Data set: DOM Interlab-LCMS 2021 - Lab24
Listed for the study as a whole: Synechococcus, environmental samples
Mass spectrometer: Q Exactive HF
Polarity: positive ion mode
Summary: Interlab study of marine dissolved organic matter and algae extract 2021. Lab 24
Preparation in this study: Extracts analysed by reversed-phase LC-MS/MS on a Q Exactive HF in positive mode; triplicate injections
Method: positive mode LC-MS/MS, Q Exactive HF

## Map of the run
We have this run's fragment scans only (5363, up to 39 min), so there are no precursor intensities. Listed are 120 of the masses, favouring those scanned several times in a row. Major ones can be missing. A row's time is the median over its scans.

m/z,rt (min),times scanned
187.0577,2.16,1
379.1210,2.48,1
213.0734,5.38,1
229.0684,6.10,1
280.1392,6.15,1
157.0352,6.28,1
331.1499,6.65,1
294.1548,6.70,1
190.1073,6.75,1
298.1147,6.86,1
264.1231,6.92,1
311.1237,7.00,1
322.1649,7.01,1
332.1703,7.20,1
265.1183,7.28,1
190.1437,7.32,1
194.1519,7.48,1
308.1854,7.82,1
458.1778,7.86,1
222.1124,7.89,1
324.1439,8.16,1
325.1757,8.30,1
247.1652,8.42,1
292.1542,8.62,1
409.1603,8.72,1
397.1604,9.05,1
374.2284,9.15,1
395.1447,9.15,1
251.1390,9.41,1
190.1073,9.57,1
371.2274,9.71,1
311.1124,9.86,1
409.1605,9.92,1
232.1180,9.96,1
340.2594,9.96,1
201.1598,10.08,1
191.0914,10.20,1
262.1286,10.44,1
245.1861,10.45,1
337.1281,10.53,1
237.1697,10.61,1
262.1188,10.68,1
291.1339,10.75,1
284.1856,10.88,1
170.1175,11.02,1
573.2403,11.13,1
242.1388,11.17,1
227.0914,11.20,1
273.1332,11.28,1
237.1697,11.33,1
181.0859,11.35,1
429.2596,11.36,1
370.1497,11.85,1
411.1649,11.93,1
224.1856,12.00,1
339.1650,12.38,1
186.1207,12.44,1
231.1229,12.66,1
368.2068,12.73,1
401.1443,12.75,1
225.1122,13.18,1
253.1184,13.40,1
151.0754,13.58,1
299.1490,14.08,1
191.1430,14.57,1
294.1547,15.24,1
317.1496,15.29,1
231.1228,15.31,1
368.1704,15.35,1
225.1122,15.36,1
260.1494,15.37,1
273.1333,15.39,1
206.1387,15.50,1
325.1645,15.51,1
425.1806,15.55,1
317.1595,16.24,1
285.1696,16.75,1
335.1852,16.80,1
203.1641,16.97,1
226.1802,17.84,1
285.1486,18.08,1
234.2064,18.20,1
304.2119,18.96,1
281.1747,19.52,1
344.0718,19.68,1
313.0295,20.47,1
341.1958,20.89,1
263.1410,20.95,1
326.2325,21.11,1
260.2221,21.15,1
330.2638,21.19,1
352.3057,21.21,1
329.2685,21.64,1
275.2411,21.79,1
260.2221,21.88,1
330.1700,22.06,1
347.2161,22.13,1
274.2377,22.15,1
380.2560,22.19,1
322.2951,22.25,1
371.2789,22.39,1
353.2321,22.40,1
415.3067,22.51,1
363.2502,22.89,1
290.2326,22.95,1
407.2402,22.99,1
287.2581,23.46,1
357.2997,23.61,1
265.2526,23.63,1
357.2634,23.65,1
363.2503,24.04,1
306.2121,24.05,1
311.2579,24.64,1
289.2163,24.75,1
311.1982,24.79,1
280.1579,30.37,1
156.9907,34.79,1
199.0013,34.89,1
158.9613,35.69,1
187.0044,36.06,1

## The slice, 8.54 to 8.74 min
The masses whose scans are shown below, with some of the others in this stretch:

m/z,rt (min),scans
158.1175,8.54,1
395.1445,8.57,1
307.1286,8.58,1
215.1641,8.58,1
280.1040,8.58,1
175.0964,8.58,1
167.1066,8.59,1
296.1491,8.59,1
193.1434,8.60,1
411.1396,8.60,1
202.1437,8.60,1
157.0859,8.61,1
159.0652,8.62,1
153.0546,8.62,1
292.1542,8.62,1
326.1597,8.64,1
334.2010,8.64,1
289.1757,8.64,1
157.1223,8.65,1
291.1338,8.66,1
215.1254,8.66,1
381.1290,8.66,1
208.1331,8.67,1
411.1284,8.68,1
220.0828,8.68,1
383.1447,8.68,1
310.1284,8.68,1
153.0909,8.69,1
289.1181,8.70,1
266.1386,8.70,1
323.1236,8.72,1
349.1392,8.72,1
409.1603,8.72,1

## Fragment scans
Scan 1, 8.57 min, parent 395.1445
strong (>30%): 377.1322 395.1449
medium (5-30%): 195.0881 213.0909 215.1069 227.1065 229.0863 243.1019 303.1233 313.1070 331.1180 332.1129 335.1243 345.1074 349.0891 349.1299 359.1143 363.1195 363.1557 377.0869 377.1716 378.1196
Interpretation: Reads as calcium adduct ion (CaC12H27N4O8+). Confidence 0.66.

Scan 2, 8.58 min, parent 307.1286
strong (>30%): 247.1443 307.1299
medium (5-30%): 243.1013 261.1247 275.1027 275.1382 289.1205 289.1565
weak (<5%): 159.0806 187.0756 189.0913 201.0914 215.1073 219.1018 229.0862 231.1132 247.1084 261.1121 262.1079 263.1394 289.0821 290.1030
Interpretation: Composition C15H19N2O5+; not identified further. Confidence 0.99.
Fragment ions:
  159.0806 = C11H11O+ (C4H8N2O4 lost)
  187.0756 = C12H11O2+ (C3H8N2O3 lost)
  189.0913 = C12H13O2+ (C3H6N2O3 lost)
  201.0914 = C13H13O2+ (C2H6N2O3 lost)
  215.1073 = C14H15O2+ (CH4N2O3 lost)
  219.1018 = C13H15O3+ (C2H4N2O2 lost)
  229.0862 = C14H13O3+ (CH6N2O2 lost)
  231.1132 = C13H15N2O2+ (C2H4O3 lost)
  247.1084 = C13H15N2O3+ (C2H4O2 lost)
  262.1079 = C14H16NO4+ (CH3NO lost)
  263.1394 = C14H19N2O3+ (CO2 lost)
  275.1027 = C14H15N2O4+ (CH4O lost)
  290.1030 = C15H16NO5+ (NH3 lost)
  307.1299 = C15H19N2O5+ precursor

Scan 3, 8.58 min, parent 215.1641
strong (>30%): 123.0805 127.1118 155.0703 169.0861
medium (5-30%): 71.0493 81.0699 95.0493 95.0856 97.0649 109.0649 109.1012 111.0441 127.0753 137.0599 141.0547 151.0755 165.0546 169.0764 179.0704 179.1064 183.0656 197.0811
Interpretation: Ion C12H23O3+, likely [M+H]+ of C12H22O3; structure open.

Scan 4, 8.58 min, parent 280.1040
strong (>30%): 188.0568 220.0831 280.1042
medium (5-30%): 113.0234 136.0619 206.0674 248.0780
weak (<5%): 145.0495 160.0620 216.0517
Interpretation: Ion C11H14N5O4+, likely [M+H]+ of C11H13N5O4; structure open. Confidence 0.97. Likely class: Carboxylic acids and derivatives.
Fragment ions:
  113.0234 = C5H5O3+ (C6H9N5O lost)
  136.0619 = C5H6N5+ (C6H8O4 lost)
  188.0568 = C8H6N5O+ (C3H8O3 lost)
  206.0674 = C8H8N5O2+ (C3H6O2 lost)
  220.0831 = C9H10N5O2+ (C2H4O2 lost)
  248.0780 = C10H10N5O3+ (CH4O lost)
  280.1042 = C11H14N5O4+ precursor
Candidates for C11H13N5O4 [M+H]+, with the chance of each:
  0.17 COC(=O)CC(Nc1ncnc2nc[nH]c12)C(=O)OC (in silico)
  0.83 something else

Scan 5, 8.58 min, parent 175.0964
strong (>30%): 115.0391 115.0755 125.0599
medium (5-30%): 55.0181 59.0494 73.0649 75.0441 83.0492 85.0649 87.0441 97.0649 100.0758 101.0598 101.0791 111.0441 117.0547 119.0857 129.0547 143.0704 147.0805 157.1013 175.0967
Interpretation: Ion C8H15O4+, likely [M+H]+ of C8H14O4; structure open. Confidence 0.83.
Fragment ions:
  55.0181 = C3H3O+ (C5H12O3 lost)
  59.0494 = C3H7O+ (C5H8O3 lost)
  73.0649 = C4H9O+ (C4H6O3 lost)
  75.0441 = C3H7O2+ (C5H8O2 lost)
  83.0492 = C5H7O+ (C3H8O3 lost)
  85.0649 = C5H9O+ (C3H6O3 lost)
  87.0441 = C4H7O2+ (C4H8O2 lost)
  97.0649 = C6H9O+ (C2H6O3 lost)
  101.0598 = C5H9O2+ (C3H6O2 lost)
  111.0441 = C6H7O2+
  115.0391 = C5H7O3+ (C3H8O lost)
  115.0755 = C6H11O2+ (C2H4O2 lost)
  117.0547 = C5H9O3+ (C3H6O lost)
  125.0599 = C7H9O2+
  129.0547 = C6H9O3+ (C2H6O lost)
  143.0704 = C7H11O3+ (CH4O lost)
  175.0967 = C8H15O4+ precursor

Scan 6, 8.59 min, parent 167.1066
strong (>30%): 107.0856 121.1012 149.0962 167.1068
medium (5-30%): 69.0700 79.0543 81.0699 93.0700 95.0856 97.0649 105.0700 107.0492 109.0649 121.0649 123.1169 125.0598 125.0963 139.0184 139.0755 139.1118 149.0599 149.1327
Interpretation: Composition C10H15O2+; not identified further. Confidence 1.00.
Fragment ions:
  69.0700 = C5H9+ (C5H6O2 lost)
  79.0543 = C6H7+ (C4H8O2 lost)
  81.0699 = C6H9+ (C4H6O2 lost)
  93.0700 = C7H9+ (C3H6O2 lost)
  95.0856 = C7H11+ (C3H4O2 lost)
  97.0649 = C6H9O+ (C4H6O lost)
  105.0700 = C8H9+ (C2H6O2 lost)
  107.0492 = C7H7O+ (C3H8O lost)
  107.0856 = C8H11+ (C2H4O2 lost)
  109.0649 = C7H9O+ (C3H6O lost)
  121.0649 = C8H9O+ (C2H6O lost)
  121.1012 = C9H13+ (CH2O2 lost)
  123.1169 = C9H15+ (CO2 lost)
  125.0598 = C7H9O2+ (C3H6 lost)
  125.0963 = C8H13O+ (C2H2O lost)
  139.0755 = C8H11O2+ (C2H4 lost)
  139.1118 = C9H15O+ (CO lost)
  149.0962 = C10H13O+ (H2O lost)
  167.1068 = C10H15O2+ precursor

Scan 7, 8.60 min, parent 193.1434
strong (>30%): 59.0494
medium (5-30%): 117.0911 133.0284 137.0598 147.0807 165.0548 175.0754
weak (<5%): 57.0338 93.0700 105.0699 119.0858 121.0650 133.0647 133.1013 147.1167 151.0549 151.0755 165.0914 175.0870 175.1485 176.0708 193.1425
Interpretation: Ion C9H21O4+, likely [M+H]+ of C9H20O4; structure open. Confidence 0.95. Likely class: Organooxygen compounds.
Fragment ions:
  59.0494 = C3H7O+ (C6H14O3 lost)
  117.0911 = C6H13O2+ (C3H8O2 lost)
  193.1425 = C9H21O4+ precursor
Candidates for C9H20O4 [M+H]+, with the chance of each:
  0.22 2-[2-(2-hydroxypropoxy)propoxy]propan-1-ol, CC(O)COC(C)COC(C)CO
  0.07 3-[3-(3-hydroxypropoxy)propoxy]propan-1-ol, OCCCOCCCOCCCO
  0.71 something else

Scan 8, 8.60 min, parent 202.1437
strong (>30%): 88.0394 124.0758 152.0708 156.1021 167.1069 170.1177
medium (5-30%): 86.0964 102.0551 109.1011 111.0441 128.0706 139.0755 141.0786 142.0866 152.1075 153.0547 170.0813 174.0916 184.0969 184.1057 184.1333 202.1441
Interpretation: Ion C10H20NO3+, likely [M+H]+ of C10H19NO3; structure open. Confidence 0.86.
Fragment ions:
  86.0964 = C5H12N+ (C5H8O3 lost)
  88.0394 = C3H6NO2+ (C7H14O lost)
  102.0551 = C4H8NO2+ (C6H12O lost)
  109.1011 = C8H13+ (C2H7NO3 lost)
  111.0441 = C6H7O2+
  124.0758 = C7H10NO+
  128.0706 = C6H10NO2+ (C4H10O lost)
  139.0755 = C8H11O2+
  142.0866 = C7H12NO2+ (C3H8O lost)
  152.1075 = C9H14NO+
  156.1021 = C8H14NO2+ (C2H6O lost)
  167.1069 = C10H15O2+ (H2O + NH3 lost)
  170.1177 = C9H16NO2+ (CH4O lost)
  184.1333 = C10H18NO2+ (H2O lost)
  202.1441 = C10H20NO3+ precursor

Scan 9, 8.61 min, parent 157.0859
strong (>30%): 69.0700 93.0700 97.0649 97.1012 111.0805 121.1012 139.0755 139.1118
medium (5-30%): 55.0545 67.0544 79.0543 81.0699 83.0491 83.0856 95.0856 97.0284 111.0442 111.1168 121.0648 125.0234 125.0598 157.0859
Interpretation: Composition C8H13O3+; not identified further. Confidence 0.99.
Fragment ions:
  55.0545 = C4H7+ (C4H6O3 lost)
  67.0544 = C5H7+ (C3H6O3 lost)
  69.0700 = C5H9+ (C3H4O3 lost)
  79.0543 = C6H7+ (C2H6O3 lost)
  81.0699 = C6H9+ (C2H4O3 lost)
  83.0491 = C5H7O+ (C3H6O2 lost)
  83.0856 = C6H11+ (C2H2O3 lost)
  93.0700 = C7H9+ (CH2O2 + H2O lost)
  95.0856 = C7H11+ (CH2O3 lost)
  97.0284 = C5H5O2+ (C3H8O lost)
  97.0649 = C6H9O+ (C2H4O2 lost)
  111.0442 = C6H7O2+ (C2H6O lost)
  111.0805 = C7H11O+ (CH2O2 lost)
  121.0648 = C8H9O+ (2 H2O lost)
  125.0598 = C7H9O2+ (CH4O lost)
  139.0755 = C8H11O2+ (H2O lost)
  157.0859 = C8H13O3+ precursor

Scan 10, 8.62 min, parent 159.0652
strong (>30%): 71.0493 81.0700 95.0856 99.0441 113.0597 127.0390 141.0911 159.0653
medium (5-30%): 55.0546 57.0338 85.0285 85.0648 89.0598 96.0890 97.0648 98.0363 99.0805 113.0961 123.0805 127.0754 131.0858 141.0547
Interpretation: Composition C7H11O4+; not identified further. Confidence 1.00.
Fragment ions:
  55.0546 = C4H7+ (C3H4O4 lost)
  57.0338 = C3H5O+ (C4H6O3 lost)
  71.0493 = C4H7O+ (C3H4O3 lost)
  81.0700 = C6H9+ (CH2O4 lost)
  85.0285 = C4H5O2+ (C3H6O2 lost)
  85.0648 = C5H9O+ (C2H2O3 lost)
  89.0598 = C4H9O2+ (C3H2O2 lost)
  97.0648 = C6H9O+ (CH2O3 lost)
  99.0441 = C5H7O2+ (C2H4O2 lost)
  113.0597 = C6H9O2+ (CH2O2 lost)
  127.0390 = C6H7O3+ (CH4O lost)
  141.0547 = C7H9O3+ (H2O lost)
  159.0653 = C7H11O4+ precursor

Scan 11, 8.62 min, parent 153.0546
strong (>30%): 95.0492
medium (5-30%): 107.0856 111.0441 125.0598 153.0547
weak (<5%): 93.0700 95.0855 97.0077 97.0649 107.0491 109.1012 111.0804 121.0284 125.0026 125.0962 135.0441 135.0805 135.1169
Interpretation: Composition C8H9O3+; not identified further. Confidence 1.00.
Fragment ions:
  95.0492 = C6H7O+ (C2H2O2 lost)
  111.0441 = C6H7O2+ (C2H2O lost)
  125.0598 = C7H9O2+ (CO lost)
  153.0547 = C8H9O3+ precursor

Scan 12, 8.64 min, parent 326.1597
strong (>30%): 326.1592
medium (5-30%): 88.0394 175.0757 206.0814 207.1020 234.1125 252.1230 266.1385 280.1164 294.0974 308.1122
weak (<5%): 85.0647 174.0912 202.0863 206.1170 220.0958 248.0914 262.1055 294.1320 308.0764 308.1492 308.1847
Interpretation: Composition C16H24NO6+; not identified further. Confidence 0.99.
Fragment ions:
  85.0647 = C5H9O+
  88.0394 = C3H6NO2+
  174.0912 = C11H12NO+ (C5H12O5 lost)
  175.0757 = C11H11O2+ (C5H13NO4 lost)
  206.0814 = C11H12NO3+ (C5H12O3 lost)
  206.1170 = C12H16NO2+ (C4H8O4 lost)
  207.1020 = C12H15O3+ (C4H9NO3 lost)
  234.1125 = C13H16NO3+ (C3H8O3 lost)
  248.0914 = C13H14NO4+
  252.1230 = C13H18NO4+ (C3H6O2 lost)
  266.1385 = C14H20NO4+ (C2H4O2 lost)
  308.1492 = C16H22NO5+ (H2O lost)
  326.1592 = C16H24NO6+ precursor

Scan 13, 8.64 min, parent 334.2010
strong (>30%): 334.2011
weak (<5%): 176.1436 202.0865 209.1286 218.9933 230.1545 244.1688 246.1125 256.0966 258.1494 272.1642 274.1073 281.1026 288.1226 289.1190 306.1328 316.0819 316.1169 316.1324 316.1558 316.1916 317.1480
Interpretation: Best ion formula, uncertain: C19H28NO4+. A better scan would help confirm this.

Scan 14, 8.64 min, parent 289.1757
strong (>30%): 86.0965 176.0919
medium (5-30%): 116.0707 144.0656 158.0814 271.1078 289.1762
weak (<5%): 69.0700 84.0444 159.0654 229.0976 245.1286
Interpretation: Ion C13H25N2O5+, likely [M+H]+ of C13H24N2O5; structure open. Confidence 0.98. Likely class: Carboxylic acids and derivatives.
Fragment ions:
  84.0444 = C4H6NO+
  86.0965 = C5H12N+
  116.0707 = C5H10NO2+ (C8H15NO3 lost)
  144.0656 = C6H10NO3+ (C7H15NO2 lost)
  158.0814 = C7H12NO3+ (C6H13NO2 lost)
  159.0654 = C7H11O4+ (C6H14N2O lost)
  176.0919 = C7H14NO4+ (C6H11NO lost)
  289.1762 = C13H25N2O5+ precursor

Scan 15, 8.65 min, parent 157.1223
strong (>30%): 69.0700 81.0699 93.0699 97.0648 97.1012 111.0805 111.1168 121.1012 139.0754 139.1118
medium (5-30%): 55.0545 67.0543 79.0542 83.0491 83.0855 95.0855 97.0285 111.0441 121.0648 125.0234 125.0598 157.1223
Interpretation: Ion C9H17O2+, likely [M+H]+ of C9H16O2; structure open. Confidence 0.98.
Fragment ions:
  55.0545 = C4H7+ (C5H10O2 lost)
  67.0543 = C5H7+ (C4H10O2 lost)
  69.0700 = C5H9+ (C4H8O2 lost)
  79.0542 = C6H7+
  81.0699 = C6H9+ (C3H8O2 lost)
  83.0491 = C5H7O+ (C4H10O lost)
  83.0855 = C6H11+ (C3H6O2 lost)
  93.0699 = C7H9+
  95.0855 = C7H11+ (C2H6O2 lost)
  97.0648 = C6H9O+ (C3H8O lost)
  97.1012 = C7H13+ (C2H4O2 lost)
  111.0805 = C7H11O+ (C2H6O lost)
  111.1168 = C8H15+ (CH2O2 lost)
  121.1012 = C9H13+ (2 H2O lost)
  139.1118 = C9H15O+ (H2O lost)
  157.1223 = C9H17O2+ precursor

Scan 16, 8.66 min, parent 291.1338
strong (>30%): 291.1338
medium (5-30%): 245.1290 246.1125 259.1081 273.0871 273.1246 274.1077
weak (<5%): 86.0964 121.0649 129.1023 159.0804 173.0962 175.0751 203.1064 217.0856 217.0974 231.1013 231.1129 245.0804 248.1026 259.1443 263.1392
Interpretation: Composition C15H19N2O4+; not identified further. Confidence 0.99.
Fragment ions:
  86.0964 = C5H12N+
  121.0649 = C8H9O+ (C7H10N2O3 lost)
  129.1023 = C6H13N2O+ (C9H6O3 lost)
  159.0804 = C11H11O+ (C4H8N2O3 lost)
  173.0962 = C12H13O+ (C3H6N2O3 lost)
  175.0751 = C11H11O2+ (C4H8N2O2 lost)
  203.1064 = C13H15O2+ (C2H4N2O2 lost)
  217.0856 = C13H13O3+ (C2H6N2O lost)
  217.0974 = C12H13N2O2+ (C3H6O2 lost)
  231.1013 = C14H15O3+ (CH4N2O lost)
  231.1129 = C13H15N2O2+ (C2H4O2 lost)
  245.0804 = C14H13O4+ (CH6N2 lost)
  245.1290 = C14H17N2O2+ (CH2O2 lost)
  246.1125 = C14H16NO3+ (CH3NO lost)
  259.1081 = C14H15N2O3+ (CH4O lost)
  263.1392 = C14H19N2O3+ (CO lost)
  274.1077 = C15H16NO4+ (NH3 lost)
  291.1338 = C15H19N2O4+ precursor

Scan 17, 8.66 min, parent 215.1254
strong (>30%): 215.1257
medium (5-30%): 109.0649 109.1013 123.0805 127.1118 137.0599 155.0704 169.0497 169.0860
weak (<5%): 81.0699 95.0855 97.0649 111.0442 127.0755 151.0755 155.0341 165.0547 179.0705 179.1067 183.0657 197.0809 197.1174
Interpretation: Ion C9H20NaO4+, likely [M+Na]+ of C9H20O4; structure open. Confidence 0.91. Likely class: Organooxygen compounds. This ion alone may not settle the call.
Fragment ions:
  81.0699 = C6H9+
  95.0855 = C7H11+
  97.0649 = C6H9O+
  109.0649 = C7H9O+
  109.1013 = C8H13+
  123.0805 = C8H11O+
  127.0755 = C7H11O2+
  127.1118 = C8H15O+
  215.1257 = C9H20NaO4+ precursor

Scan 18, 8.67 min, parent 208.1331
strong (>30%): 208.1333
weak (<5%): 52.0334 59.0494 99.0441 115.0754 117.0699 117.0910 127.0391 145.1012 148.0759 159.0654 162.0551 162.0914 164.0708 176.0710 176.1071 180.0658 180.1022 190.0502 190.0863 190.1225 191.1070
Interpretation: Composition C12H18NO2+; not identified further. Confidence 0.99.
Fragment ions:
  59.0494 = C3H7O+ (C9H11NO lost)
  99.0441 = C5H7O2+ (C7H11N lost)
  115.0754 = C6H11O2+ (C6H7N lost)
  117.0699 = C9H9+ (C3H9NO2 lost)
  117.0910 = C6H13O2+ (C6H5N lost)
  145.1012 = C11H13+ (CH5NO2 lost)
  148.0759 = C9H10NO+ (C3H8O lost)
  162.0914 = C10H12NO+ (C2H6O lost)
  164.0708 = C9H10NO2+ (C3H8 lost)
  176.1071 = C11H14NO+ (CH4O lost)
  180.1022 = C10H14NO2+ (C2H4 lost)
  190.1225 = C12H16NO+ (H2O lost)
  191.1070 = C12H15O2+ (NH3 lost)
  208.1333 = C12H18NO2+ precursor

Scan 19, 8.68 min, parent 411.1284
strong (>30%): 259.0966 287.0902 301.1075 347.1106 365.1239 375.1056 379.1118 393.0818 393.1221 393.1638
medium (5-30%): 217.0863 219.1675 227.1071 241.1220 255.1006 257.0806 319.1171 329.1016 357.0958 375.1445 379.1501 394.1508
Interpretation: Composition C19H23O10+; not identified further. A better scan would help confirm this.

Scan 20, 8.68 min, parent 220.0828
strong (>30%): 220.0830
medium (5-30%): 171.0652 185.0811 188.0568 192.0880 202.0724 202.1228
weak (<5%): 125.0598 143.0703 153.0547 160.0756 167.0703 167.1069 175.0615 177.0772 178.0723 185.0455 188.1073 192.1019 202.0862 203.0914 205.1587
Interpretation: Ion C9H10N5O2+, likely [M+H]+ of C9H9N5O2; structure open.

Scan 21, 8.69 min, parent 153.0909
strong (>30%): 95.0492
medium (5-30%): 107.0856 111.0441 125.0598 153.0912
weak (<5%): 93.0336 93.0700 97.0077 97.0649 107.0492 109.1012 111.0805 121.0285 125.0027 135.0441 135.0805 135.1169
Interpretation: Composition C9H13O2+; not identified further. Confidence 1.00.
Fragment ions:
  95.0492 = C6H7O+ (C3H6O lost)
  107.0856 = C8H11+ (CH2O2 lost)
  111.0441 = C6H7O2+ (C3H6 lost)
  125.0598 = C7H9O2+ (C2H4 lost)
  153.0912 = C9H13O2+ precursor

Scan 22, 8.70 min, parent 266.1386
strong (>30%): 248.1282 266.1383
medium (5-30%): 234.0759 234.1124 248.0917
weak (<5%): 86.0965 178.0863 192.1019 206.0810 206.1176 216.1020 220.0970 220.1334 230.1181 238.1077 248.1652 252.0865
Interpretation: Composition C14H20NO4+; not identified further. Confidence 1.00.
Fragment ions:
  206.0810 = C11H12NO3+ (C3H8O lost)
  230.1181 = C14H16NO2+ (2 H2O lost)
  234.1124 = C13H16NO3+ (CH4O lost)
  248.1282 = C14H18NO3+ (H2O lost)
  266.1383 = C14H20NO4+ precursor

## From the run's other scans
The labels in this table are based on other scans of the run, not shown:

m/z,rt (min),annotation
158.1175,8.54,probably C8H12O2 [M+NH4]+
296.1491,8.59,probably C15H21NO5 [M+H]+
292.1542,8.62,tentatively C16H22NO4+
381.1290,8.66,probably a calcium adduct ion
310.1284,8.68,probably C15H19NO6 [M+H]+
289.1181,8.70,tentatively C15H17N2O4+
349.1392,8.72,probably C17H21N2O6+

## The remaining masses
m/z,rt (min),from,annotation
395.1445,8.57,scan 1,probably a calcium adduct ion
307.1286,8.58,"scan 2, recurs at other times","C15H19N2O5+ (perhaps background, or a peak's tail)"
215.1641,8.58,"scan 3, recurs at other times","probably C12H22O3 [M+H]+ (perhaps background, or a peak's tail)"
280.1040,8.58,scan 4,probably C11H13N5O4 [M+H]+
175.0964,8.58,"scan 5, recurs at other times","probably C8H14O4 [M+H]+ (perhaps background, or a peak's tail)"
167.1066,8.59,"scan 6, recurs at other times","C10H15O2+ (perhaps background, or a peak's tail)"
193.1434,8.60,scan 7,probably C9H20O4 [M+H]+
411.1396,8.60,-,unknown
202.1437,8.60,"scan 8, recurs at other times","probably C10H19NO3 [M+H]+ (perhaps background, or a peak's tail)"
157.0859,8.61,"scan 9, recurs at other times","C8H13O3+ (perhaps background, or a peak's tail)"
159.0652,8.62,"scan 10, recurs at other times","C7H11O4+ (perhaps background, or a peak's tail)"
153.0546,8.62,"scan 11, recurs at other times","C8H9O3+ (perhaps background, or a peak's tail)"
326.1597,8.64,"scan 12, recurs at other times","C16H24NO6+ (perhaps background, or a peak's tail)"
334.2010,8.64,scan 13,tentatively C19H28NO4+
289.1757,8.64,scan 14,probably C13H24N2O5 [M+H]+
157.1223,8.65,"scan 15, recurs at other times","probably C9H16O2 [M+H]+ (perhaps background, or a peak's tail)"
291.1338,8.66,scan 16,C15H19N2O4+
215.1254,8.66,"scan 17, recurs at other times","probably C9H20O4 [M+Na]+ (perhaps background, or a peak's tail)"
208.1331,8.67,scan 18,C12H18NO2+
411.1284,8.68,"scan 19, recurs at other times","probably C19H23O10+ (perhaps background, or a peak's tail)"
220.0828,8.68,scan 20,probably C9H9N5O2 [M+H]+
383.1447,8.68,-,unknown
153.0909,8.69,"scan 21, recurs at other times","C9H13O2+ (perhaps background, or a peak's tail)"
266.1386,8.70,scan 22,C14H20NO4+
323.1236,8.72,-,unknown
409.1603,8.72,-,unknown